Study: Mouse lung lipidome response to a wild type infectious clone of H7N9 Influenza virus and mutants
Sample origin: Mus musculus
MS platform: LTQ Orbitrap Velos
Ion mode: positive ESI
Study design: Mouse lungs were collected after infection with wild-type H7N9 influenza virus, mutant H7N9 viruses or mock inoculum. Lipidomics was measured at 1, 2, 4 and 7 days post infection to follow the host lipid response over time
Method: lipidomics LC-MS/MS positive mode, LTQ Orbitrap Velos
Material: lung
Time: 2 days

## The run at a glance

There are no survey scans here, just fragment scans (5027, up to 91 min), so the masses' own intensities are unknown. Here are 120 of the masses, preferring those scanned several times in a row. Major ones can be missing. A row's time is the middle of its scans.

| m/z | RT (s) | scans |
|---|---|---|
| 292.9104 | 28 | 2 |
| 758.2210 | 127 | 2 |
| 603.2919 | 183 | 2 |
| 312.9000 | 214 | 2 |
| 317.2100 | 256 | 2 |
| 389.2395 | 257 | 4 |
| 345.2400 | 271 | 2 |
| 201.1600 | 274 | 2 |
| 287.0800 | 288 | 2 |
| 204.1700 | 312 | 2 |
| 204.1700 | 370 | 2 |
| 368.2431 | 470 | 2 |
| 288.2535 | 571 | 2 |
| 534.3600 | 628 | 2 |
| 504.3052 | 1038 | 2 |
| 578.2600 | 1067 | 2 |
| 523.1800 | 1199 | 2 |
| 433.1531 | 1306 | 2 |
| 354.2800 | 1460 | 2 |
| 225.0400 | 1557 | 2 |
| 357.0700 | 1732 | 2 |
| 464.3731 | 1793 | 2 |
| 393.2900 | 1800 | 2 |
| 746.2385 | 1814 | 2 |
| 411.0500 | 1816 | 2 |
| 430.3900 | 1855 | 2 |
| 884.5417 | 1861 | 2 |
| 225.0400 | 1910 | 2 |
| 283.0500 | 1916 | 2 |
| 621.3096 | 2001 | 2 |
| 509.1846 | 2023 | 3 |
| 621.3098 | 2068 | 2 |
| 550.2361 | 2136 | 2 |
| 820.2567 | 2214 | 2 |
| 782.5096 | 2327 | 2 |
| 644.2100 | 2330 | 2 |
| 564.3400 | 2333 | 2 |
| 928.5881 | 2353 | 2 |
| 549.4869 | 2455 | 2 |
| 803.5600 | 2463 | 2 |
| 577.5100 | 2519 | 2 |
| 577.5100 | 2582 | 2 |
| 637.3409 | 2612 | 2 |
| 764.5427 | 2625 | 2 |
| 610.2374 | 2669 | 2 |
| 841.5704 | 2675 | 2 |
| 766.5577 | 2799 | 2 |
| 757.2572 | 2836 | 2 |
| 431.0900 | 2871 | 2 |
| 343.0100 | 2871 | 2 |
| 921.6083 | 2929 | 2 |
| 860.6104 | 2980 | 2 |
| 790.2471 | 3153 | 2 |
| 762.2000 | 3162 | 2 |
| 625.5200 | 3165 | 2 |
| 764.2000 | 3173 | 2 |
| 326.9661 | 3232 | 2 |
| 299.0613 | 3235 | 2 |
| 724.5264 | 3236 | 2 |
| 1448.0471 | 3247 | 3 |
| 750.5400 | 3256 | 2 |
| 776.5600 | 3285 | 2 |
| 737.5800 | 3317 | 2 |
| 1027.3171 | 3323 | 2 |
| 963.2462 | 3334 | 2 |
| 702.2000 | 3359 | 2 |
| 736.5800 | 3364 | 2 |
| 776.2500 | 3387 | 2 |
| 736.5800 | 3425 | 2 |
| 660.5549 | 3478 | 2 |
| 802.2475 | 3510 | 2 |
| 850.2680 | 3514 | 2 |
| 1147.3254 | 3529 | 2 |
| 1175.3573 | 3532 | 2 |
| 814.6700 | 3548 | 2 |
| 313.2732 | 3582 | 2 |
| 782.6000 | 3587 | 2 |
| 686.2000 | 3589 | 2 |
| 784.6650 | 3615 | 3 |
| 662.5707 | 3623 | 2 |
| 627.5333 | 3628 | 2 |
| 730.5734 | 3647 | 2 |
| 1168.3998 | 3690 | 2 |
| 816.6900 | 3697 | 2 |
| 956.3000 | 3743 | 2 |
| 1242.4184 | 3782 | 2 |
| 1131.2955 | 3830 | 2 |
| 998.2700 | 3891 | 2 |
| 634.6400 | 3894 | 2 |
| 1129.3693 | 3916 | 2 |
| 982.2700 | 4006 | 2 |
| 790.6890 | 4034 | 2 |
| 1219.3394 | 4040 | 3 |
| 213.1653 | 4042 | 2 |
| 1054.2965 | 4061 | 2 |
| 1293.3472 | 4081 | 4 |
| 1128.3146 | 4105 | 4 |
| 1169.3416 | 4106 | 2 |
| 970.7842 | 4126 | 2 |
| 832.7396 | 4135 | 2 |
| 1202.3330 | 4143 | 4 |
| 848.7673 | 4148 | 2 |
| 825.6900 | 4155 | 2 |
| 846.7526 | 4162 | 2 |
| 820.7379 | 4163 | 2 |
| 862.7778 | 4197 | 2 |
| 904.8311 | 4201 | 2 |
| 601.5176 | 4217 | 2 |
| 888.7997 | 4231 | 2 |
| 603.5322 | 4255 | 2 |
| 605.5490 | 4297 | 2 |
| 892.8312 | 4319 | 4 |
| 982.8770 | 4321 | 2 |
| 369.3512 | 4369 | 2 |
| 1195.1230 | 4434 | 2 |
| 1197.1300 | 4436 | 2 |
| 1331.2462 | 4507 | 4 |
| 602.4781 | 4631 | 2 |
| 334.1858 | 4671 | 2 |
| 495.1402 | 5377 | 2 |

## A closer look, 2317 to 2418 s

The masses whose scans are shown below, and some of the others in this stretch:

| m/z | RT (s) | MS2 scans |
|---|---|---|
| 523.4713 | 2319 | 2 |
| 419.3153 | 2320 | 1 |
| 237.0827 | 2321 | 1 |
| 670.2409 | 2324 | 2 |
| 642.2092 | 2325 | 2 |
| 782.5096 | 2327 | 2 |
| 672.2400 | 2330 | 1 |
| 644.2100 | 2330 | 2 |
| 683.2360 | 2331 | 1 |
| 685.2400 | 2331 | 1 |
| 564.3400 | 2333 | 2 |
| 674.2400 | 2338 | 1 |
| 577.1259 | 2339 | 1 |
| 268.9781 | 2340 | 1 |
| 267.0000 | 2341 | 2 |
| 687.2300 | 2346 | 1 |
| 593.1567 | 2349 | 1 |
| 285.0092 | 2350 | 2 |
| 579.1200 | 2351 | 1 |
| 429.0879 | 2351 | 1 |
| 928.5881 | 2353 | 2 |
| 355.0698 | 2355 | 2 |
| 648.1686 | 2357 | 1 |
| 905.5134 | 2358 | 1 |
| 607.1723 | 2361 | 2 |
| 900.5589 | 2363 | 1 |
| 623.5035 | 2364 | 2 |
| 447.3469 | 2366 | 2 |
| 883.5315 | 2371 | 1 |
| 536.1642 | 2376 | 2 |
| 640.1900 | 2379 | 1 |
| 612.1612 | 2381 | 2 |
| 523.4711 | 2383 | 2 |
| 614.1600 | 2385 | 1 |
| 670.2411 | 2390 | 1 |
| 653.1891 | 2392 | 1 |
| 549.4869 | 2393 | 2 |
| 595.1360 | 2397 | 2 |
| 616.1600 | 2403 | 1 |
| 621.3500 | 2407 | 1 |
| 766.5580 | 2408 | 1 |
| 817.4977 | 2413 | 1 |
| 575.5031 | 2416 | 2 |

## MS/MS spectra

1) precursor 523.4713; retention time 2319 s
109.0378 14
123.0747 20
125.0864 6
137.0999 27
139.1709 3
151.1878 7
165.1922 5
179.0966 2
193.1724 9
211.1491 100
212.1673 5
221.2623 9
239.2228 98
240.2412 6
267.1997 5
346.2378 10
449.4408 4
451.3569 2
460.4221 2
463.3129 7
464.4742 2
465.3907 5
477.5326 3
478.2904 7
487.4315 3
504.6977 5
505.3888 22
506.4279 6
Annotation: Ion formula C33H63O4+; adduct and structure open. This scan alone may not settle the call.

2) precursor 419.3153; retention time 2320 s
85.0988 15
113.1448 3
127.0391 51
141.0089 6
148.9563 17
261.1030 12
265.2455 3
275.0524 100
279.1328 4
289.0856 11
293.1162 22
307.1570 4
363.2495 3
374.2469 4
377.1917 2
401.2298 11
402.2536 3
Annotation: Best ion formula, uncertain: C26H43O4+. Much of the strong signal is not assigned to this ion.

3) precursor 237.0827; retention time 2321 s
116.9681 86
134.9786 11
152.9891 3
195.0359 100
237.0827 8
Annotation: Reads as inorganic or metal-containing ion.

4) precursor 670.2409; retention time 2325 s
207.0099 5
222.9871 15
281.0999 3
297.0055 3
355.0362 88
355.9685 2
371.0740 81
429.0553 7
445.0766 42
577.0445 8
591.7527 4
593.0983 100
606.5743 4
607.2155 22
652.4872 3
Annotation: Reads as siloxane background ion. This scan alone may not settle the call.

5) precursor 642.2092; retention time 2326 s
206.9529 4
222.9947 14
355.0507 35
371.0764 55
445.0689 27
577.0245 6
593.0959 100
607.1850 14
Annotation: Reads as siloxane background ion. This scan alone may not settle the call.

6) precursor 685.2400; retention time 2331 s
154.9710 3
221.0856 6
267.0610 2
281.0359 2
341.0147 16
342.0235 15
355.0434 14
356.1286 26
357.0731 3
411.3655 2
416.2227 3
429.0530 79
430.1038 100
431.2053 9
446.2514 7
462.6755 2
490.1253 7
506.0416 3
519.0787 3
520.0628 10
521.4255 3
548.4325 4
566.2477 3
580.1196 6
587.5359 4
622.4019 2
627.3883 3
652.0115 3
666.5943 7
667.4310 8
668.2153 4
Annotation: Formula candidates: C25H41N4O18+, score 0.56. The first would be C25H40N4O18 as [M+H]+. Assuming C25H41N4O18+: fragment formulas: 668.2153 C25H38N3O18+, 430.1038 C10H24NO17+, 429.0530 C13H17O16+.

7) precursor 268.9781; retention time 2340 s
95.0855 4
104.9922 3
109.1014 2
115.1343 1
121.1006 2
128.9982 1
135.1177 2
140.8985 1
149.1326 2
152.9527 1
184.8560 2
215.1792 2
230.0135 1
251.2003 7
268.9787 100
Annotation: Unassigned.

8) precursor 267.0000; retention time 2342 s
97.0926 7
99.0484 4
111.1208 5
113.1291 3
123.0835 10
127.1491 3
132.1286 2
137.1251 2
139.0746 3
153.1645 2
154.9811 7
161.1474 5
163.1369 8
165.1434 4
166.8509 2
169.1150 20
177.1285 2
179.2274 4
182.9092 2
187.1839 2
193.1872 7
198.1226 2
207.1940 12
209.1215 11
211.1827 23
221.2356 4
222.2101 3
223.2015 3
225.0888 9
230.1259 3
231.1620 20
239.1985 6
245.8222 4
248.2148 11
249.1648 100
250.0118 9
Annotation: Reads as inorganic or metal-containing ion. This scan alone may not settle the call.

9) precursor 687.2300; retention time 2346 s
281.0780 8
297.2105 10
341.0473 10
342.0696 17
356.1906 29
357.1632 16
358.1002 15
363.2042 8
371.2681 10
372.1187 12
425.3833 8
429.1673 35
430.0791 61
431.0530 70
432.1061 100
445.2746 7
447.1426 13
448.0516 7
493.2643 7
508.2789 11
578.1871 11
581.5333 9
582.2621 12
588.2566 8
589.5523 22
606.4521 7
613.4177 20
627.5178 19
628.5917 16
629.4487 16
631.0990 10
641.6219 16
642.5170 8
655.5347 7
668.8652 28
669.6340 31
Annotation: Formula candidates: C38H36N2NaO9+, score 0.10.

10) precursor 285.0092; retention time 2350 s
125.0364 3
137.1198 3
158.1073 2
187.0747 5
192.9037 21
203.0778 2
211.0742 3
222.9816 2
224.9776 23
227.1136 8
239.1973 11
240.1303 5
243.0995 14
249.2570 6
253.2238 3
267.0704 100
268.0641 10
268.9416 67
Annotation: Reads as inorganic or metal-containing ion. This scan alone may not settle the call.

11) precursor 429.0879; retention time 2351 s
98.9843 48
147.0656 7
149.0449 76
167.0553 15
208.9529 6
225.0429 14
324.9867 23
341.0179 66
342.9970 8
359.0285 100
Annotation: Reads as siloxane background ion.

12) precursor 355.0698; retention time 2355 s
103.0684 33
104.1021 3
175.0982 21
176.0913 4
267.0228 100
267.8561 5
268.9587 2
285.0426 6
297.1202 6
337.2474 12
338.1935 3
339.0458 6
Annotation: Reads as siloxane background ion. This scan alone may not settle the call.

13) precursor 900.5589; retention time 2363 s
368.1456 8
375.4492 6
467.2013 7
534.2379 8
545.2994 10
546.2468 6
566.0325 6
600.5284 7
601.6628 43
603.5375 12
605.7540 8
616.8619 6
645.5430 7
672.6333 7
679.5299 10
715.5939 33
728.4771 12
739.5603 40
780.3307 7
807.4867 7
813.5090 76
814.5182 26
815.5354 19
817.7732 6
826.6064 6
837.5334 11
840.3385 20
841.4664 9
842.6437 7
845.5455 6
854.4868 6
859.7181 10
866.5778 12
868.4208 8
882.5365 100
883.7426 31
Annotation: Best ion formula, uncertain: C47H83NO13P+. This ion alone may not settle the call.

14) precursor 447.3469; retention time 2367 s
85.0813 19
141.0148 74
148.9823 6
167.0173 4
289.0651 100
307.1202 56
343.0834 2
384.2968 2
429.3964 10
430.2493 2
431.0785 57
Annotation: Best ion formula, uncertain: C28H47O4+. This ion alone may not settle the call. Much of the strong signal is not assigned to this ion.

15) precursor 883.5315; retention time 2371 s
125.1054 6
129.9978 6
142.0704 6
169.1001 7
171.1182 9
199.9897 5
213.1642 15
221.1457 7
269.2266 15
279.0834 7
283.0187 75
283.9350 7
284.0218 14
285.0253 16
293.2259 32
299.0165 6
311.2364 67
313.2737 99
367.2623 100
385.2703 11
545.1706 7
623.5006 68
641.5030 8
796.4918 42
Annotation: Likely the lipid PI 38:6 (C47H79O13P, [M+H]+).
Assigned peaks: 213.1642: C16H21+ | 269.2266: C20H29+ | 279.0834: C7H20O9P+ | 293.2259: C22H29+ | 299.0165: C8H12O10P+ | 311.2364: C22H31O+ | 313.2737: C19H37O3+ | 385.2703: C18H42O6P+ | 623.5006: C34H72O7P+ | 641.5030: C41H70O3P+ | 796.4918: C43H73O11P+•

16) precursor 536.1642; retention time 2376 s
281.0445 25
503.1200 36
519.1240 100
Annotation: Reads as siloxane background ion. This scan alone may not settle the call.

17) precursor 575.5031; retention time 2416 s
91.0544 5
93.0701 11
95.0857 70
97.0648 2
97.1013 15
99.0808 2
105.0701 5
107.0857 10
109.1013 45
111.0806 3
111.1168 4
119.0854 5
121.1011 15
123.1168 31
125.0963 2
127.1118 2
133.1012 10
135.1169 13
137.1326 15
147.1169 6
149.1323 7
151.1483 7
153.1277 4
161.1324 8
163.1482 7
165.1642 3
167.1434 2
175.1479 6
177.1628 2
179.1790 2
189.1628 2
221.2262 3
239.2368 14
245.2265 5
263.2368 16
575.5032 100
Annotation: Ion formula C37H67O4+; adduct and structure open. Class: Glycerolipids.
Assigned peaks: 91.0544: C7H7+ | 93.0701: C7H9+ | 95.0857: C7H11+ | 97.1013: C7H13+ | 105.0701: C8H9+ | 107.0857: C8H11+ | 109.1013: C8H13+ | 111.1168: C8H15+ | 119.0854: C9H11+ | 121.1011: C9H13+ | 123.1168: C9H15+ | 133.1012: C10H13+ | 135.1169: C10H15+ | 137.1326: C10H17+ | 147.1169: C11H15+ | 149.1323: C11H17+ | 151.1483: C11H19+ | 153.1277: C10H17O+ | 161.1324: C12H17+ | 163.1482: C12H19+ | 175.1479: C13H19+ | 221.2262: C16H29+ | 239.2368: C16H31O+ | 245.2265: C18H29+ | 263.2368: C18H31O+ | 575.5032: precursor

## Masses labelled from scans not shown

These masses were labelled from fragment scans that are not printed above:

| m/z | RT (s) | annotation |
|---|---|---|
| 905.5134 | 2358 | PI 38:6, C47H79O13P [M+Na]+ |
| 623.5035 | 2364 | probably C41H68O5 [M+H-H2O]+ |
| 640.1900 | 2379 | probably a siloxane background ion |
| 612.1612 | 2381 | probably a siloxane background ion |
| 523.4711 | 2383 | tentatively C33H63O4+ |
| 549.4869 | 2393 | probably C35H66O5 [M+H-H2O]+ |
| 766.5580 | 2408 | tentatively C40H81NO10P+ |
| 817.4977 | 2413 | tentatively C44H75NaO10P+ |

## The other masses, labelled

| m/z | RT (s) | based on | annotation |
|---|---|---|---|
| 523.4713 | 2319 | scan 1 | probably C33H63O4+ |
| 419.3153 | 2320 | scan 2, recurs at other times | tentatively C26H43O4+ (the spectrum may be mixed) (perhaps background, or a peak's tail) |
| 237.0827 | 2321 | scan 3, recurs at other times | probably an inorganic or metal-containing ion (perhaps background, or a peak's tail) |
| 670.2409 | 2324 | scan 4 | probably a siloxane background ion |
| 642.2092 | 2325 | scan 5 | probably a siloxane background ion |
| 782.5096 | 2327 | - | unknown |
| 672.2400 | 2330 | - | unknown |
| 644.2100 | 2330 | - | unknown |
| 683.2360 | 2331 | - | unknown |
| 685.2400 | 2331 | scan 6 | unknown |
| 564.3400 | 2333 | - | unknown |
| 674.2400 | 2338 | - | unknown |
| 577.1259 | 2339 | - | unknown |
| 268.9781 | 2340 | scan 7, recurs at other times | unknown (perhaps background, or a peak's tail) |
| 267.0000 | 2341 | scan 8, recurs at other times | probably an inorganic or metal-containing ion (perhaps background, or a peak's tail) |
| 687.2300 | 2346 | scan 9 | unknown |
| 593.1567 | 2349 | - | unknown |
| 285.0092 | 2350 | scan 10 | probably an inorganic or metal-containing ion |
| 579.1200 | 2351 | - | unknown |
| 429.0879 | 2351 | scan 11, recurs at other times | probably a siloxane background ion (perhaps background, or a peak's tail) |
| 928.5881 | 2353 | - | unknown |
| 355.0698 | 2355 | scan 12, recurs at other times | probably a siloxane background ion (perhaps background, or a peak's tail) |
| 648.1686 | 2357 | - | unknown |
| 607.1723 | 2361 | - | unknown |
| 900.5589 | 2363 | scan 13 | tentatively C47H83NO13P+ |
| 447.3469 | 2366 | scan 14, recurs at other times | tentatively C28H47O4+ (the spectrum may be mixed) (perhaps background, or a peak's tail) |
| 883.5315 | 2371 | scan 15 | likely PI 38:6, C47H79O13P [M+H]+ |
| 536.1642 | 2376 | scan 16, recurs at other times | probably a siloxane background ion (perhaps background, or a peak's tail) |
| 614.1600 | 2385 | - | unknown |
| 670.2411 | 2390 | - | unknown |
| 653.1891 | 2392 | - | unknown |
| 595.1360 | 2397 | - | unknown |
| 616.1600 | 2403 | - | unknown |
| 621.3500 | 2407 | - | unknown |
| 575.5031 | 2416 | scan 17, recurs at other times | C37H67O4+ (perhaps background, or a peak's tail) |